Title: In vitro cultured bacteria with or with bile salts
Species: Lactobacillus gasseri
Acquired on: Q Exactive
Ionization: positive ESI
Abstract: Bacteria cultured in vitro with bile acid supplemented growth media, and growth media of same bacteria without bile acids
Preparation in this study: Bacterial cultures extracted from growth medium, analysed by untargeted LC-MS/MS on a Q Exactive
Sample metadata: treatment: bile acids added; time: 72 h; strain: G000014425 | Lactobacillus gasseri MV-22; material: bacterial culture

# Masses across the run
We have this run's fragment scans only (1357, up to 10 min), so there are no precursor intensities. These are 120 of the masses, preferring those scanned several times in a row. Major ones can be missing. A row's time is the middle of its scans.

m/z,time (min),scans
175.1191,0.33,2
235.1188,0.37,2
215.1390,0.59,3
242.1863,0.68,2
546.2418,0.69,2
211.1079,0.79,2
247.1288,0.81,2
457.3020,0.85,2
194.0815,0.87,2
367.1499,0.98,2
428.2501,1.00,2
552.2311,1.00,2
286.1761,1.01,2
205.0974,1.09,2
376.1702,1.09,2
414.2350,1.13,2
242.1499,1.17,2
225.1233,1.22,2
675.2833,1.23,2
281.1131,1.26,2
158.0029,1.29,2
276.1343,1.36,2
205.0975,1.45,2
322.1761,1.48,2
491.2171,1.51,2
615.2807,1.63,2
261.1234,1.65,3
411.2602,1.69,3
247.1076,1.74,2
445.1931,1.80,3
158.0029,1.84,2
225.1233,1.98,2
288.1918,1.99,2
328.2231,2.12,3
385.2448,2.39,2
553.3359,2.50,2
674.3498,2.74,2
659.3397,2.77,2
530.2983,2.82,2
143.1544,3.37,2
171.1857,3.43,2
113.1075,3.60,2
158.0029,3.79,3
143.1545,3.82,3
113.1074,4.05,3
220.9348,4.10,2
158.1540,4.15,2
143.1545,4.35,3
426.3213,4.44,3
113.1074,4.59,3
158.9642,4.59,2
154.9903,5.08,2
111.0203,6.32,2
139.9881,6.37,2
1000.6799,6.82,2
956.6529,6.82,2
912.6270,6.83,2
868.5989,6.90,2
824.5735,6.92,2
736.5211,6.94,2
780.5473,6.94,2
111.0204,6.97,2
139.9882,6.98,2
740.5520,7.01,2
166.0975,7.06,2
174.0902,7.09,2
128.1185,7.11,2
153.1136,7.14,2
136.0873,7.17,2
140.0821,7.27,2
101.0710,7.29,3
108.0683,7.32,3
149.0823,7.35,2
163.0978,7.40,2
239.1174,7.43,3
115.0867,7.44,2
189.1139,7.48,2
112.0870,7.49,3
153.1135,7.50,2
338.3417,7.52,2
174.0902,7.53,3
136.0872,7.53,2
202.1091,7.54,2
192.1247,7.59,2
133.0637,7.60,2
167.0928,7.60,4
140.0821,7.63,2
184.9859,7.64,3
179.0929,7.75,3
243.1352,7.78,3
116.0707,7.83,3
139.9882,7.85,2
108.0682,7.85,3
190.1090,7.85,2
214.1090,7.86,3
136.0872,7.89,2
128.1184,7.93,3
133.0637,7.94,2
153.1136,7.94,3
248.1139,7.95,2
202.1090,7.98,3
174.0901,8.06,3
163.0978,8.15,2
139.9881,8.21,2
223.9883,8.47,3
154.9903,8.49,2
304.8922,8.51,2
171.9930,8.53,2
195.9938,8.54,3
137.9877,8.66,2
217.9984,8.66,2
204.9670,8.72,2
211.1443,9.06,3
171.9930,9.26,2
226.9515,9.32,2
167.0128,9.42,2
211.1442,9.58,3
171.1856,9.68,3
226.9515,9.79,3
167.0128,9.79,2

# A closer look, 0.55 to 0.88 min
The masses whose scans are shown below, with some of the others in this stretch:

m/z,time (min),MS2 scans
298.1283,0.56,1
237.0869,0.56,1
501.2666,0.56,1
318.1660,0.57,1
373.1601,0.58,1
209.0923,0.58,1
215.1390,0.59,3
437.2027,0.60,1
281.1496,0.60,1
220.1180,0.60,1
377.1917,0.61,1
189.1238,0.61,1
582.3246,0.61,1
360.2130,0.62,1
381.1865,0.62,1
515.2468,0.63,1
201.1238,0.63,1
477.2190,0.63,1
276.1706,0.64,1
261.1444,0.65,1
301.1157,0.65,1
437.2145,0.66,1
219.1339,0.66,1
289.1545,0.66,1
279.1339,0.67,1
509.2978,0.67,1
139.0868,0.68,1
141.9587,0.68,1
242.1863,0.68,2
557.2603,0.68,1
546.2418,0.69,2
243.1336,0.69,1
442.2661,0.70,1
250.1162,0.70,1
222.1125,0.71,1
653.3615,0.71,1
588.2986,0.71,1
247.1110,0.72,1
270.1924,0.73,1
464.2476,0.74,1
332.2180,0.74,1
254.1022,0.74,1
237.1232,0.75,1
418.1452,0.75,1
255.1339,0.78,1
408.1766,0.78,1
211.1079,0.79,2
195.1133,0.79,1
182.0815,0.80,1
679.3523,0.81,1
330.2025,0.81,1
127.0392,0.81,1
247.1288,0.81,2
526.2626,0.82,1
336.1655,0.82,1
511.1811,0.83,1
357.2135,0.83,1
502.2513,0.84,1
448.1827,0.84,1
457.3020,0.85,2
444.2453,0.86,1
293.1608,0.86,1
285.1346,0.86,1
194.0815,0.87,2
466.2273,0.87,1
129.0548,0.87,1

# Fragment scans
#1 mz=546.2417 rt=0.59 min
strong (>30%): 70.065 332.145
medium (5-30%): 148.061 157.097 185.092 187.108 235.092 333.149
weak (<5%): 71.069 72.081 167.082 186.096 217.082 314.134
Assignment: Likely formula C22H35N5O11 ([M+H]+, ion C22H36N5O11+). (p = 0.96). Likely class: Polypeptides.
Ranked candidates for C22H35N5O11 [M+H]+:
  CC(C)C(NC(=O)C(N)CC(=O)O)C(=O)N1CCCC1C(=O)NC(CO)C(=O)NC(CCC(=O)O)C(=O)O (in silico): 0.22
  other: 0.78
Assigned peaks:
  70.065: C4H8N+
  72.081: C4H10N+
  148.061: C5H10NO4+
  157.097: C7H13N2O2+
  185.092: C8H13N2O3+
  187.108: C8H15N2O3+
  235.092: C8H15N2O6+
  332.145: C13H22N3O7+

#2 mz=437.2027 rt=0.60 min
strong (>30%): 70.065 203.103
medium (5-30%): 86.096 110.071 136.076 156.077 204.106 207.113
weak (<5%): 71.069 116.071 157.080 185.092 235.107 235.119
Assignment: Likely formula C20H28N4O7 ([M+H]+, ion C20H29N4O7+). (p = 0.98). Likely class: Polypeptides.
Ranked candidates for C20H28N4O7 [M+H]+:
  CC(NC(=O)C(N)Cc1ccc(O)cc1)C(=O)N1CCCC1C(=O)NC(CO)C(=O)O (in silico): 0.10
  CC(N)C(=O)NC(Cc1ccc(O)cc1)C(=O)N1CCCC1C(=O)NC(CO)C(=O)O (in silico): 0.06
  other: 0.84
Assigned peaks:
  70.065: C4H8N+
  86.096: C5H12N+
  110.071: C5H8N3+
  136.076: C8H10NO+
  156.077: C6H10N3O2+
  203.103: C8H15N2O4+
  207.113: C11H15N2O2+

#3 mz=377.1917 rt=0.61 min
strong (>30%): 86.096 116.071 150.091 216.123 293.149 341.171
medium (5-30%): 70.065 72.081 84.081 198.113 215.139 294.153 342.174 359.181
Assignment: Likely formula C16H28N2O8 ([M+H]+, ion C16H29N2O8+). (p = 0.89). Likely class: Carboxylic acids and derivatives.
Ranked candidates for C16H28N2O8 [M+H]+:
  CC(C)C(NCC(=O)C(O)C(O)C(O)CO)C(=O)N1CCCC1C(=O)O (in silico): 0.09
  CC(C)C(NCC1(O)OC(CO)C(O)C1O)C(=O)N1CCCC1C(=O)O (in silico): 0.05
  other: 0.86
Assigned peaks:
  70.065: C4H8N+
  72.081: C4H10N+
  84.081: C5H10N+
  86.096: C5H12N+
  116.071: C5H10NO2+
  150.091: C9H12NO+
  198.113: C10H16NO3+
  215.139: C10H19N2O3+
  216.123: C10H18NO4+
  293.149: C15H21N2O4+
  341.171: C16H25N2O6+
  359.181: C16H27N2O7+

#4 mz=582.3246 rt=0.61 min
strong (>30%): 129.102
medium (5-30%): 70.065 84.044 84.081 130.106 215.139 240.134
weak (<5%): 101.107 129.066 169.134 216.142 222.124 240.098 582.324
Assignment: The ion is C26H44N7O8+. (p = 0.93). Likely class: Polypeptides.
Assigned peaks:
  70.065: C4H8N+
  84.044: C4H6NO+
  84.081: C5H10N+
  129.066: C5H9N2O2+
  129.102: C6H13N2O+
  215.139: C10H19N2O3+
  240.134: C11H18N3O3+
  582.324: C26H44N7O8+ precursor

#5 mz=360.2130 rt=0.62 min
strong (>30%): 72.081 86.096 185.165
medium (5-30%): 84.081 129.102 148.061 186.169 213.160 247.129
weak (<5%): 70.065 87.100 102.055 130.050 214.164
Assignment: Likely formula C16H29N3O6 ([M+H]+, ion C16H30N3O6+). (p = 0.97). Likely class: Polypeptides.
Ranked candidates for C16H29N3O6 [M+H]+:
  Ile-Val-Glu, CCC(C)C(N)C(=O)NC(C(=O)NC(CCC(=O)O)C(=O)O)C(C)C: 0.48
  Leu-Val-Glu, CC(C)CC(N)C(=O)NC(C(=O)NC(CCC(=O)O)C(=O)O)C(C)C: 0.06
  Val-Ile-Glu, CCC(C)C(NC(=O)C(N)C(C)C)C(=O)NC(CCC(=O)O)C(=O)O: 0.04
  other: 0.42
Assigned peaks:
  70.065: C4H8N+
  72.081: C4H10N+
  84.081: C5H10N+
  86.096: C5H12N+
  129.102: C6H13N2O+
  130.050: C5H8NO3+
  148.061: C5H10NO4+
  185.165: C10H21N2O+
  213.160: C11H21N2O2+
  247.129: C10H19N2O5+

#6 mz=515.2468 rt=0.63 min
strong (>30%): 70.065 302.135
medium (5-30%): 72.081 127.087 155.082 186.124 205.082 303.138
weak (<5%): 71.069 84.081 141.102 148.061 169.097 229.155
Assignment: Likely formula C21H34N6O9 ([M+H]+, ion C21H35N6O9+). (p = 0.99). Likely class: Carboxylic acids and derivatives.
Ranked candidates for C21H34N6O9 [M+H]+:
  CC(C)C(NC(=O)C(N)CC(N)=O)C(=O)N1CCCC1C(=O)NCC(=O)NC(CCC(=O)O)C(=O)O (in silico): 0.21
  other: 0.79
Assigned peaks:
  70.065: C4H8N+
  72.081: C4H10N+
  127.087: C6H11N2O+
  141.102: C7H13N2O+
  155.082: C7H11N2O2+
  186.124: C8H16N3O2+
  205.082: C7H13N2O5+
  229.155: C11H21N2O3+
  302.135: C12H20N3O6+

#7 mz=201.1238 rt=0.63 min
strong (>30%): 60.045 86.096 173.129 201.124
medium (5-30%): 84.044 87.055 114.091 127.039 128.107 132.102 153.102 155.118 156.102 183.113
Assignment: The ion is C9H17N2O3+. (p = 1.00). Likely class: Carboxylic acids and derivatives.
Assigned peaks:
  60.045: C2H6NO+
  84.044: C4H6NO+
  86.096: C5H12N+
  87.055: C3H7N2O+
  114.091: C6H12NO+
  127.039: C6H7O3+
  128.107: C7H14NO+
  132.102: C6H14NO2+
  153.102: C8H13N2O+
  155.118: C8H15N2O+
  156.102: C8H14NO2+
  173.129: C8H17N2O2+
  183.113: C9H15N2O2+
  201.124: C9H17N2O3+ precursor

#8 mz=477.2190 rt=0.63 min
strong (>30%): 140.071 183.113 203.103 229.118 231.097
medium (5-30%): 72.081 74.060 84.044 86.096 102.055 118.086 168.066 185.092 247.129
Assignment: Likely formula C19H32N4O10 ([M+H]+, ion C19H33N4O10+). (p = 1.00). Likely class: Polypeptides.
Ranked candidates for C19H32N4O10 [M+H]+:
  CC(C)C(NC(=O)C(CCC(=O)O)NC(=O)C(CCC(=O)O)NC(=O)C(N)C(C)O)C(=O)O (in silico): 0.16
  other: 0.84
Assigned peaks:
  72.081: C4H10N+
  74.060: C3H8NO+
  84.044: C4H6NO+
  86.096: C5H12N+
  102.055: C4H8NO2+
  118.086: C5H12NO2+
  140.071: C7H10NO2+
  168.066: C8H10NO3+
  183.113: C9H15N2O2+
  185.092: C8H13N2O3+
  203.103: C8H15N2O4+
  229.118: C10H17N2O4+
  231.097: C9H15N2O5+
  247.129: C10H19N2O5+

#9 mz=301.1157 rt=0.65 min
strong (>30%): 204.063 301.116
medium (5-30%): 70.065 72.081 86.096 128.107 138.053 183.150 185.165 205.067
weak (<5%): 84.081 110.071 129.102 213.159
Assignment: Likely formula C14H18N2O4 ([M+Na]+, ion C14H18N2NaO4+). (p = 0.95). Likely class: Carboxylic acids and derivatives.
Ranked candidates for C14H18N2O4 [M+Na]+:
  prolyltyrosine, O=C(O)C(Cc1ccc(O)cc1)NC(=O)C1CCCN1: 0.15
  tyrosyl-proline, NC(Cc1ccc(O)cc1)C(=O)N1CCCC1C(=O)O: 0.14
  other: 0.71
Assigned peaks:
  70.065: C4H8N+
  72.081: C4H10N+
  84.081: C5H10N+
  86.096: C5H12N+
  128.107: C7H14NO+
  138.053: C5H9NNaO2+
  204.063: C9H11NNaO3+
  301.116: C14H18N2NaO4+ precursor

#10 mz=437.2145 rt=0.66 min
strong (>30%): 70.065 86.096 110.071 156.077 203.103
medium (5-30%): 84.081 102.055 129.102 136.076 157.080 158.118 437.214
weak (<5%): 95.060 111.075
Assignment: Best ion formula, uncertain: C19H29N6O6+. (p = 0.70).
Assigned peaks:
  70.065: C4H8N+
  84.081: C5H10N+
  86.096: C5H12N+
  95.060: C5H7N2+
  102.055: C4H8NO2+
  110.071: C5H8N3+
  129.102: C6H13N2O+
  136.076: C8H10NO+
  156.077: C6H10N3O2+
  158.118: C8H16NO2+
  203.103: C8H15N2O4+
  437.214: C19H29N6O6+ precursor

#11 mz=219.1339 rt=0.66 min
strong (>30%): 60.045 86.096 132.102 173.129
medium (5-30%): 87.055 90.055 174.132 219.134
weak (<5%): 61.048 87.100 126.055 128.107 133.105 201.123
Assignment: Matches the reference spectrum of Serylleucine. Formula C9H18N2O4, ion [M+H]+, structure CC(C)CC(NC(=O)C(N)CO)C(=O)O. A positional isomer or stereoisomer could give the same spectrum. Compound class: Organic acids and derivatives > Carboxylic acids and derivatives.
Assigned peaks:
  60.045: C2H6NO+
  86.096: C5H12N+
  87.055: C3H7N2O+
  90.055: C3H8NO2+
  128.107: C7H14NO+
  132.102: C6H14NO2+
  173.129: C8H17N2O2+
  201.123: C9H17N2O3+
  219.134: C9H19N2O4+ precursor

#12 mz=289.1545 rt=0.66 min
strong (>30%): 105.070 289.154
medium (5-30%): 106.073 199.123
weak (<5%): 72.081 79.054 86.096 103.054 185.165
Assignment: The ion is C16H21N2O3+. (p = 0.99).
Assigned peaks:
  105.070: C8H9+
  199.123: C13H15N2+
  289.154: C16H21N2O3+ precursor

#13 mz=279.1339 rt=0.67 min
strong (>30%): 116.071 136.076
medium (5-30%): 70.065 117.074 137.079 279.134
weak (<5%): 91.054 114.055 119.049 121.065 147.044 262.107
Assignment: Comes out with scan 9, and together they fit one molecule, C14H18N2O4, as [M+Na]+ there and [M+H]+ here. [M+H]+ of tyrosyl-proline (C14H18N2O4); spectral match. NC(Cc1ccc(O)cc1)C(=O)N1CCCC1C(=O)O. Class: Organic acids and derivatives / Carboxylic acids and derivatives.
Assigned peaks:
  70.065: C4H8N+ pyrrolinium (proline/pyrrolidine immonium)
  91.054: C7H7+ benzyl/tropylium
  114.055: C5H8NO2+ (*N1CCCC1C(=O)O)
  116.071: C5H10NO2+ (*N1CCCC1C(=O)O)
  119.049: C8H7O+
  121.065: C8H9O+
  136.076: C8H10NO+ tyrosine immonium
  147.044: C9H7O2+
  262.107: C14H16NO4+
  279.134: C14H19N2O4+ precursor

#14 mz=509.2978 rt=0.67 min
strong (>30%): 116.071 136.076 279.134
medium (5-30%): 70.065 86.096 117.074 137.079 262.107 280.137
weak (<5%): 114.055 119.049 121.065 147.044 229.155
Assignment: Small ions: 136.076 C8H10NO+, 116.071 C5H10NO2+, 86.096 C5H12N+, 70.065 C4H8N+. Possible markers: 136.076 (tyrosine immonium). No formula scored well. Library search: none.

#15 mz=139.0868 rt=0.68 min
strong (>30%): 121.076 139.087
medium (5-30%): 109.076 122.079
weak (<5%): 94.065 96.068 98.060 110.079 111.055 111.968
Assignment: Likely formula C7H10N2O ([M+H]+, ion C7H11N2O+). (p = 0.93).
Ranked candidates for C7H10N2O [M+H]+:
  2-(3-methylpyrazin-2-yl)ethanol, Cc1nccnc1CCO: 0.30
  2-(6-methylpyrazin-2-yl)ethanol, Cc1cncc(CCO)n1: 0.21
  2-(5-methylpyrazin-2-yl)ethanol, Cc1cnc(CCO)cn1: 0.05
  3-(2-methyl-1H-imidazol-5-yl)prop-2-en-1-ol, Cc1ncc(C=CCO)[nH]1: 0.03
  other: 0.41
Assigned peaks:
  109.076: C6H9N2+
  121.076: C7H9N2+
  139.087: C7H11N2O+ precursor

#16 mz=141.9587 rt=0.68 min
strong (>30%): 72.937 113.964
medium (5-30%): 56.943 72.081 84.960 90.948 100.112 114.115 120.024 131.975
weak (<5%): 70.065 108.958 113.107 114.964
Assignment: Likely inorganic or metal-containing ion. (p = 0.80)

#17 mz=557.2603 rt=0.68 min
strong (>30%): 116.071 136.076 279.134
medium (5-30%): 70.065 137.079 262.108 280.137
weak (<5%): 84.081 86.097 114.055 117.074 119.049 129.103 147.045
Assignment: Comes out with scan 13, and together they fit one molecule, C14H18N2O4, as [M+H]+ there and [2M+H]+ here. So this ion is probably C28H37N4O8+.
Assigned peaks:
  70.065: C4H8N+
  114.055: C5H8NO2+
  116.071: C5H10NO2+
  136.076: C8H10NO+
  262.108: C14H16NO4+
  279.134: C14H19N2O4+

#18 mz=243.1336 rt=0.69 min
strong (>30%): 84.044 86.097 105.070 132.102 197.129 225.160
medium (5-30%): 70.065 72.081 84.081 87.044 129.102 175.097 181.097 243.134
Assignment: The ion is C11H19N2O4+. (p = 1.00). Likely class: Carboxylic acids and derivatives.
Assigned peaks:
  70.065: C4H8N+
  72.081: C4H10N+
  84.044: C4H6NO+
  84.081: C5H10N+
  86.097: C5H12N+
  87.044: C4H7O2+
  105.070: C8H9+
  129.102: C6H13N2O+
  132.102: C6H14NO2+
  175.097: C8H15O4+
  181.097: C9H13N2O2+
  197.129: C10H17N2O2+
  243.134: C11H19N2O4+ precursor

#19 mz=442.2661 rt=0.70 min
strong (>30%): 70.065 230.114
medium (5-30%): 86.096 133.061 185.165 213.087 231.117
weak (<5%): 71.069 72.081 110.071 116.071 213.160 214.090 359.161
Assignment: Likely formula C20H35N5O6 ([M+H]+, ion C20H36N5O6+). (p = 1.00).
Ranked candidates for C20H35N5O6 [M+H]+:
  CC(C)CC(N)C(=O)NC(C(=O)N1CCCC1C(=O)NC(CC(N)=O)C(=O)O)C(C)C (in silico): 0.07
  CCC(C)C(N)C(=O)NC(C(=O)N1CCCC1C(=O)NC(CC(N)=O)C(=O)O)C(C)C (in silico): 0.04
  other: 0.89
Assigned peaks:
  70.065: C4H8N+
  72.081: C4H10N+
  86.096: C5H12N+
  133.061: C4H9N2O3+
  185.165: C10H21N2O+
  213.087: C9H13N2O4+
  230.114: C9H16N3O4+

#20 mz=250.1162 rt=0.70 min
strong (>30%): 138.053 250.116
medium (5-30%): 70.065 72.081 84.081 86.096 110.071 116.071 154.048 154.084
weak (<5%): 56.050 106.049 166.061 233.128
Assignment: Best ion formula, uncertain: C10H17N3NaO3+. (p = 0.51).
Assigned peaks:
  56.050: C3H6N+
  70.065: C4H8N+
  72.081: C4H10N+
  84.081: C5H10N+
  86.096: C5H12N+
  110.071: C5H8N3+
  116.071: C5H10NO2+
  138.053: C5H9NNaO2+
  154.048: C5H9NNaO3+
  154.084: C6H13NNaO2+
  166.061: C7H8N3O2+
  250.116: C10H17N3NaO3+ precursor

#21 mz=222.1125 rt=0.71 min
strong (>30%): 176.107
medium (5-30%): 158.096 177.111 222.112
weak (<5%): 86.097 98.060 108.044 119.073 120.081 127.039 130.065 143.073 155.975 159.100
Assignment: [M+H]+ of C12H15NO3; best candidate, uncertain: 2-(2-oxopropylamino)-3-phenylpropanoic acid, CC(=O)CNC(Cc1ccccc1)C(=O)O. (p = 0.54).
Ranked candidates for C12H15NO3 [M+H]+:
  2-(2-oxopropylamino)-3-phenylpropanoic acid, CC(=O)CNC(Cc1ccccc1)C(=O)O: 0.54
  other: 0.46
Assigned peaks:
  158.096: C11H12N+
  176.107: C11H14NO+
  222.112: C12H16NO3+ precursor

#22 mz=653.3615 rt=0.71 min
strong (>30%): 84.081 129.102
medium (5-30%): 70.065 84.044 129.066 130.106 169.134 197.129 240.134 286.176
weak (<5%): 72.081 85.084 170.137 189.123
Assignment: The ion is C29H49N8O9+. (p = 0.99). Likely class: Polypeptides.
Assigned peaks:
  70.065: C4H8N+
  84.044: C4H6NO+
  84.081: C5H10N+
  129.066: C5H9N2O2+
  129.102: C6H13N2O+
  169.134: C9H17N2O+
  197.129: C10H17N2O2+
  240.134: C11H18N3O3+
  286.176: C13H24N3O4+

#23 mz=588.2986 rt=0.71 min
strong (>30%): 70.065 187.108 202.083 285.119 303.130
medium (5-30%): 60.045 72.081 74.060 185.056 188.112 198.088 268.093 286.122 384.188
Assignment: Likely formula C24H41N7O10 ([M+H]+, ion C24H42N7O10+). (p = 0.98). Likely class: Carboxylic acids and derivatives.
Assigned peaks:
  60.045: C2H6NO+
  70.065: C4H8N+
  72.081: C4H10N+
  74.060: C3H8NO+
  185.056: C7H9N2O4+
  187.108: C8H15N2O3+
  198.088: C8H12N3O3+
  202.083: C7H12N3O4+
  268.093: C11H14N3O5+

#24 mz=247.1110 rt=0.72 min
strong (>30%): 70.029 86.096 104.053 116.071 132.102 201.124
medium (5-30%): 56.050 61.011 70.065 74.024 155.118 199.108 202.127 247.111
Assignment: Tentatively Methionylproline, CSCCC(N)C(=O)N1CCCC1C(=O)O or a related isomer (C10H18N2O3S, [M+H]+). (p = 0.60). Likely class: Carboxylic acids and derivatives.
Assigned peaks:
  56.050: C3H6N+
  61.011: C2H5S+
  70.029: C3H4NO+
  70.065: C4H8N+
  74.024: C2H4NO2+
  86.096: C5H12N+
  104.053: C4H10NS+
  116.071: C5H10NO2+
  132.102: C6H14NO2+
  155.118: C8H15N2O+
  199.108: C9H15N2O3+
  201.124: C9H17N2O3+
  247.111: C10H19N2O3S+ precursor

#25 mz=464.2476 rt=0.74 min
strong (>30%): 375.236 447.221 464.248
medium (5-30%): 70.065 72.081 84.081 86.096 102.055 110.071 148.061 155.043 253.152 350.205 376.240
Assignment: Elutes with scan 19, and the two masses fit one molecule, C20H35N5O6, as [M+H]+ there and [M+Na]+ here. The ion is then C20H35N5NaO6+.
Assigned peaks:
  70.065: C4H8N+
  72.081: C4H10N+
  84.081: C5H10N+
  86.096: C5H12N+
  102.055: C4H8NO2+
  110.071: C5H8N3+
  148.061: C5H10NO4+
  155.043: C4H8N2NaO3+
  253.152: C11H22N2NaO3+
  350.205: C16H29N3NaO4+
  375.236: C18H32N4NaO3+
  447.221: C20H32N4NaO6+
  464.248: C20H35N5NaO6+ precursor

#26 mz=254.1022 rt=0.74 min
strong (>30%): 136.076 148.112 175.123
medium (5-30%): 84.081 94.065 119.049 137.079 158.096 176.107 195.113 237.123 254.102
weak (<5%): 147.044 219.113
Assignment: Likely formula C12H15NO5 ([M+H]+, ion C12H16NO5+). (p = 0.73). Likely class: Carboxylic acids and derivatives.
Ranked candidates for C12H15NO5 [M+H]+:
  N-Lactoyl-tyrosine (N-Lac-Tyr), CC(O)C(=O)NC(Cc1ccc(O)cc1)C(=O)O: 0.09
  COCC(=O)NC(Cc1ccc(O)cc1)C(=O)O: 0.06
  other: 0.85
Assigned peaks:
  84.081: C5H10N+
  94.065: C6H8N+
  119.049: C8H7O+
  136.076: C8H10NO+
  147.044: C9H7O2+
  148.112: C10H14N+
  158.096: C11H12N+
  176.107: C11H14NO+
  254.102: C12H16NO5+ precursor

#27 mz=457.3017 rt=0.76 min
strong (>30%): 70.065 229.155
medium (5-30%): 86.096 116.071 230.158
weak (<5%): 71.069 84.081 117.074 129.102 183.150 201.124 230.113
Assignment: The ion is C22H41N4O6+. (p = 0.98). Likely class: Carboxylic acids and derivatives.
Assigned peaks:
  70.065: C4H8N+
  86.096: C5H12N+
  116.071: C5H10NO2+
  229.155: C11H21N2O3+
  230.113: C9H16N3O4+

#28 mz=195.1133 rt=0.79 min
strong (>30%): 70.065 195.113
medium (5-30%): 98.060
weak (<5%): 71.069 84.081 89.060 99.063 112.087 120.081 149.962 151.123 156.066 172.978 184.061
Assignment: The ion is C10H15N2O2+. Possibly formed in the source. (p = 1.00).
Assigned peaks:
  70.065: C4H8N+
  98.060: C5H8NO+
  120.081: C8H10N+
  195.113: C10H15N2O2+ precursor

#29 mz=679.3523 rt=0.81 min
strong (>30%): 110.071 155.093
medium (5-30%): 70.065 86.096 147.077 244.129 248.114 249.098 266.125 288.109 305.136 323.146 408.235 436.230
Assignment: Likely formula C29H46N10O9 ([M+H]+, ion C29H47N10O9+). (p = 1.00). Likely class: Polypeptides.
Ranked candidates for C29H46N10O9 [M+H]+:
  CC(C)CC(NC(=O)CNC(=O)C(CCC(N)=O)NC(=O)C(N)Cc1cnc[nH]1)C(=O)N1CCCC1C(=O)NC(CCC(N)=O)C(=O)O: 0.42
  CCC(C)C(NC(=O)CNC(=O)C(CCC(N)=O)NC(=O)C(N)Cc1cnc[nH]1)C(=O)N1CCCC1C(=O)NC(CCC(N)=O)C(=O)O (in silico): 0.05
  other: 0.53
Assigned peaks:
  70.065: C4H8N+
  86.096: C5H12N+
  110.071: C5H8N3+
  147.077: C5H11N2O3+
  155.093: C6H11N4O+
  244.129: C10H18N3O4+
  249.098: C11H13N4O3+
  266.125: C11H16N5O3+
  288.109: C13H14N5O3+
  305.136: C13H17N6O3+

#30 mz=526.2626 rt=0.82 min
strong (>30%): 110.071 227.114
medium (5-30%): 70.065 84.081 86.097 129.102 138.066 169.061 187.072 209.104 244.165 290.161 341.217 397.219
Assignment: Likely formula C22H35N7O8 ([M+H]+, ion C22H36N7O8+). (p = 0.86). Likely class: Polypeptides. This scan alone may not settle the call.
Ranked candidates for C22H35N7O8 [M+H]+:
  CCC(C)C(NC(=O)CNC(=O)C(N)CCC(=O)O)C(=O)NC(Cc1cnc[nH]1)C(=O)NC(C)C(=O)O (in silico): 0.08
  CC(C)CC(NC(=O)CNC(=O)C(N)CCC(=O)O)C(=O)NC(Cc1cnc[nH]1)C(=O)NC(C)C(=O)O: 0.04
  other: 0.88
Assigned peaks:
  70.065: C4H8N+
  84.081: C5H10N+
  86.097: C5H12N+
  110.071: C5H8N3+
  129.102: C6H13N2O+
  138.066: C6H8N3O+
  169.061: C7H9N2O3+
  187.072: C7H11N2O4+
  209.104: C9H13N4O2+
  244.165: C11H22N3O3+
  397.219: C17H29N6O5+

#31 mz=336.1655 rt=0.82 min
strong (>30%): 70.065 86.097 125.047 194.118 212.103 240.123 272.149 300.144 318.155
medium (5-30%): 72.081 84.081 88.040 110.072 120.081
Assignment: Likely formula C14H25NO8 ([M+H]+, ion C14H26NO8+). (p = 0.93). Likely class: Carboxylic acids and derivatives.
Assigned peaks:
  70.065: C4H8N+
  72.081: C4H10N+
  84.081: C5H10N+
  86.097: C5H12N+
  88.040: C3H6NO2+
  120.081: C8H10N+
  125.047: C6H7NO2+•
  194.118: C11H16NO2+
  240.123: C12H18NO4+
  272.149: C13H22NO5+
  300.144: C14H22NO6+
  318.155: C14H24NO7+

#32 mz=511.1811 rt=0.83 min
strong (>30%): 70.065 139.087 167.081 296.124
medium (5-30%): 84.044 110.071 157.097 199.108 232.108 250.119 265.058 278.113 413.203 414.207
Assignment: Likely formula C18H31N4O11P ([M+H]+, ion C18H32N4O11P+). (p = 0.94). Likely class: Polypeptides.
Ranked candidates for C18H31N4O11P [M+H]+:
  CC(C)C(NC(=O)C(CCC(=O)O)NC(=O)C1CCCN1C(=O)C(N)COP(=O)(O)O)C(=O)O (in silico): 0.18
  other: 0.82
Assigned peaks:
  70.065: C4H8N+
  84.044: C4H6NO+
  110.071: C5H8N3+
  139.087: C7H11N2O+
  157.097: C7H13N2O2+
  167.081: C8H11N2O2+
  199.108: C9H15N2O3+
  232.108: C12H14N3O2+
  250.119: C12H16N3O3+
  265.058: C8H14N2O6P+
  278.113: C13H16N3O4+
  296.124: C13H18N3O5+
  413.203: C18H29N4O7+

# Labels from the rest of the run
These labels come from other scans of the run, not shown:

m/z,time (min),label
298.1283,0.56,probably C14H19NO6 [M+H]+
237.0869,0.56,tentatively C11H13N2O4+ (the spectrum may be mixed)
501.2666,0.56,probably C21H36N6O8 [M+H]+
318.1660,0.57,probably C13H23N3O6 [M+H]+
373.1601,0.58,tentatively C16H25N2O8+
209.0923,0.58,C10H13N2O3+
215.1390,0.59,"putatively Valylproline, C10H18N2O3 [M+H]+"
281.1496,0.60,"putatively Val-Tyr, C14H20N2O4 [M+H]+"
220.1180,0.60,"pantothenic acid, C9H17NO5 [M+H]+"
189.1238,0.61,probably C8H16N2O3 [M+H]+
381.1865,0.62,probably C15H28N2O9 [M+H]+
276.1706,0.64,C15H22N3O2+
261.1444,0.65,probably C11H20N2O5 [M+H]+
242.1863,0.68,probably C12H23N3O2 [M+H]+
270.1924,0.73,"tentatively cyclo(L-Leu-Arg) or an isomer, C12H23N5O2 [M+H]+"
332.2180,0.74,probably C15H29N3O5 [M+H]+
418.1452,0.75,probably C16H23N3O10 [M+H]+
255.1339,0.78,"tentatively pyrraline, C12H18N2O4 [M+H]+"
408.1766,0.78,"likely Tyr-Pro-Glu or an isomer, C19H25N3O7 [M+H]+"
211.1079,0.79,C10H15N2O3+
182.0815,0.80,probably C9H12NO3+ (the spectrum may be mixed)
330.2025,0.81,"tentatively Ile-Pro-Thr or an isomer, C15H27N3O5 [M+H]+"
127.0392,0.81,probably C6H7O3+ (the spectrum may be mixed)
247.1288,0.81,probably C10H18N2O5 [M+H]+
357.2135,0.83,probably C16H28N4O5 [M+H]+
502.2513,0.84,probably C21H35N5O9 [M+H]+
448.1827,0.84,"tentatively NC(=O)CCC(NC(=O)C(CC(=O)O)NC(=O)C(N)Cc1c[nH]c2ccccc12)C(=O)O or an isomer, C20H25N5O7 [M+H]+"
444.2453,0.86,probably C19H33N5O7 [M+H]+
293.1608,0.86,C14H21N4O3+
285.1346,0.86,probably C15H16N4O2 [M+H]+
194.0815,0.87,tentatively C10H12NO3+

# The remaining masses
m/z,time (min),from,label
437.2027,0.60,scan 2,probably C20H28N4O7 [M+H]+
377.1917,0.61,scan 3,probably C16H28N2O8 [M+H]+
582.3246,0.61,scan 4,C26H44N7O8+
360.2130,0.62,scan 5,probably C16H29N3O6 [M+H]+
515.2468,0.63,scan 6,probably C21H34N6O9 [M+H]+
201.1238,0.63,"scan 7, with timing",probably [M+H-H2O]+ of the molecule that gives 219.1339 (putatively Serylleucine or an isomer)
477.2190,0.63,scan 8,probably C19H32N4O10 [M+H]+
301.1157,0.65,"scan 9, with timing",probably [M+Na]+ of the molecule that gives 279.1339 (putatively tyrosyl-proline)
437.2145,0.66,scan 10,tentatively C19H29N6O6+
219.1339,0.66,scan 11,"putatively Serylleucine or an isomer, C9H18N2O4 [M+H]+"
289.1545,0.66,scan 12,C16H21N2O3+
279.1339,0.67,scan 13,"putatively tyrosyl-proline, C14H18N2O4 [M+H]+"
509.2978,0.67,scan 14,not assigned
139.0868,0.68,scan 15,probably C7H10N2O [M+H]+
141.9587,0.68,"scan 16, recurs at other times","probably an inorganic or metal-containing ion (perhaps background, or a peak's tail)"
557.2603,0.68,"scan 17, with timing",probably [2M+H]+ of the molecule that gives 279.1339 (putatively tyrosyl-proline)
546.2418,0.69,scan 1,probably C22H35N5O11 [M+H]+
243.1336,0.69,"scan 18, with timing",probably [M+H-H2O]+ of the molecule that gives 261.1444 (C11H20N2O5)
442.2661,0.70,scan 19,probably C20H35N5O6 [M+H]+
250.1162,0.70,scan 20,tentatively C10H17N3NaO3+
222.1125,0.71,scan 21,"tentatively 2-(2-oxopropylamino)-3-phenylpropanoic acid, C12H15NO3 [M+H]+"
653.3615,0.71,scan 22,C29H49N8O9+
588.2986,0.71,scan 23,probably C24H41N7O10 [M+H]+
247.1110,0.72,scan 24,"tentatively Methionylproline or an isomer, C10H18N2O3S [M+H]+"
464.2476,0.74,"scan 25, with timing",probably [M+Na]+ of the molecule that gives 442.2661 (C20H35N5O6)
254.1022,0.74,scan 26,probably C12H15NO5 [M+H]+
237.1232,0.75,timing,probably [M+H-H2O]+ of the molecule that gives 255.1339 (tentatively pyrraline)
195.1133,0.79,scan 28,C10H15N2O2+
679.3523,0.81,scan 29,probably C29H46N10O9 [M+H]+
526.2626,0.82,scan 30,probably C22H35N7O8 [M+H]+
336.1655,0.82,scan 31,probably C14H25NO8 [M+H]+
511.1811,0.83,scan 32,probably C18H31N4O11P [M+H]+
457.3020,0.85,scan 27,C22H41N4O6+
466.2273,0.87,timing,probably [M+Na]+ of the molecule that gives 444.2453 (C19H33N5O7)
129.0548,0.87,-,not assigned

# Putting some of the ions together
- At 0.65 min, 2 masses probably come from one molecule, C11H20N2O5: 261.1444 [M+H]+ and 243.1336 [M+H-H2O]+.
- At 0.66 min, 2 masses probably come from one molecule, putatively Serylleucine or an isomer (C9H18N2O4): 219.1339 [M+H]+ and 201.1238 [M+H-H2O]+.
- At 0.67 min, 3 masses probably come from one molecule, putatively tyrosyl-proline (C14H18N2O4): 279.1339 [M+H]+, 301.1157 [M+Na]+ and 557.2603 [2M+H]+.
- At 0.70 min, 2 masses probably come from one molecule, C20H35N5O6: 442.2661 [M+H]+ and 464.2476 [M+Na]+.
- At 0.78 min, 2 masses probably come from one molecule, tentatively pyrraline (C12H18N2O4): 255.1339 [M+H]+ and 237.1232 [M+H-H2O]+.
- At 0.86 min, 2 masses probably come from one molecule, C19H33N5O7: 444.2453 [M+H]+ and 466.2273 [M+Na]+.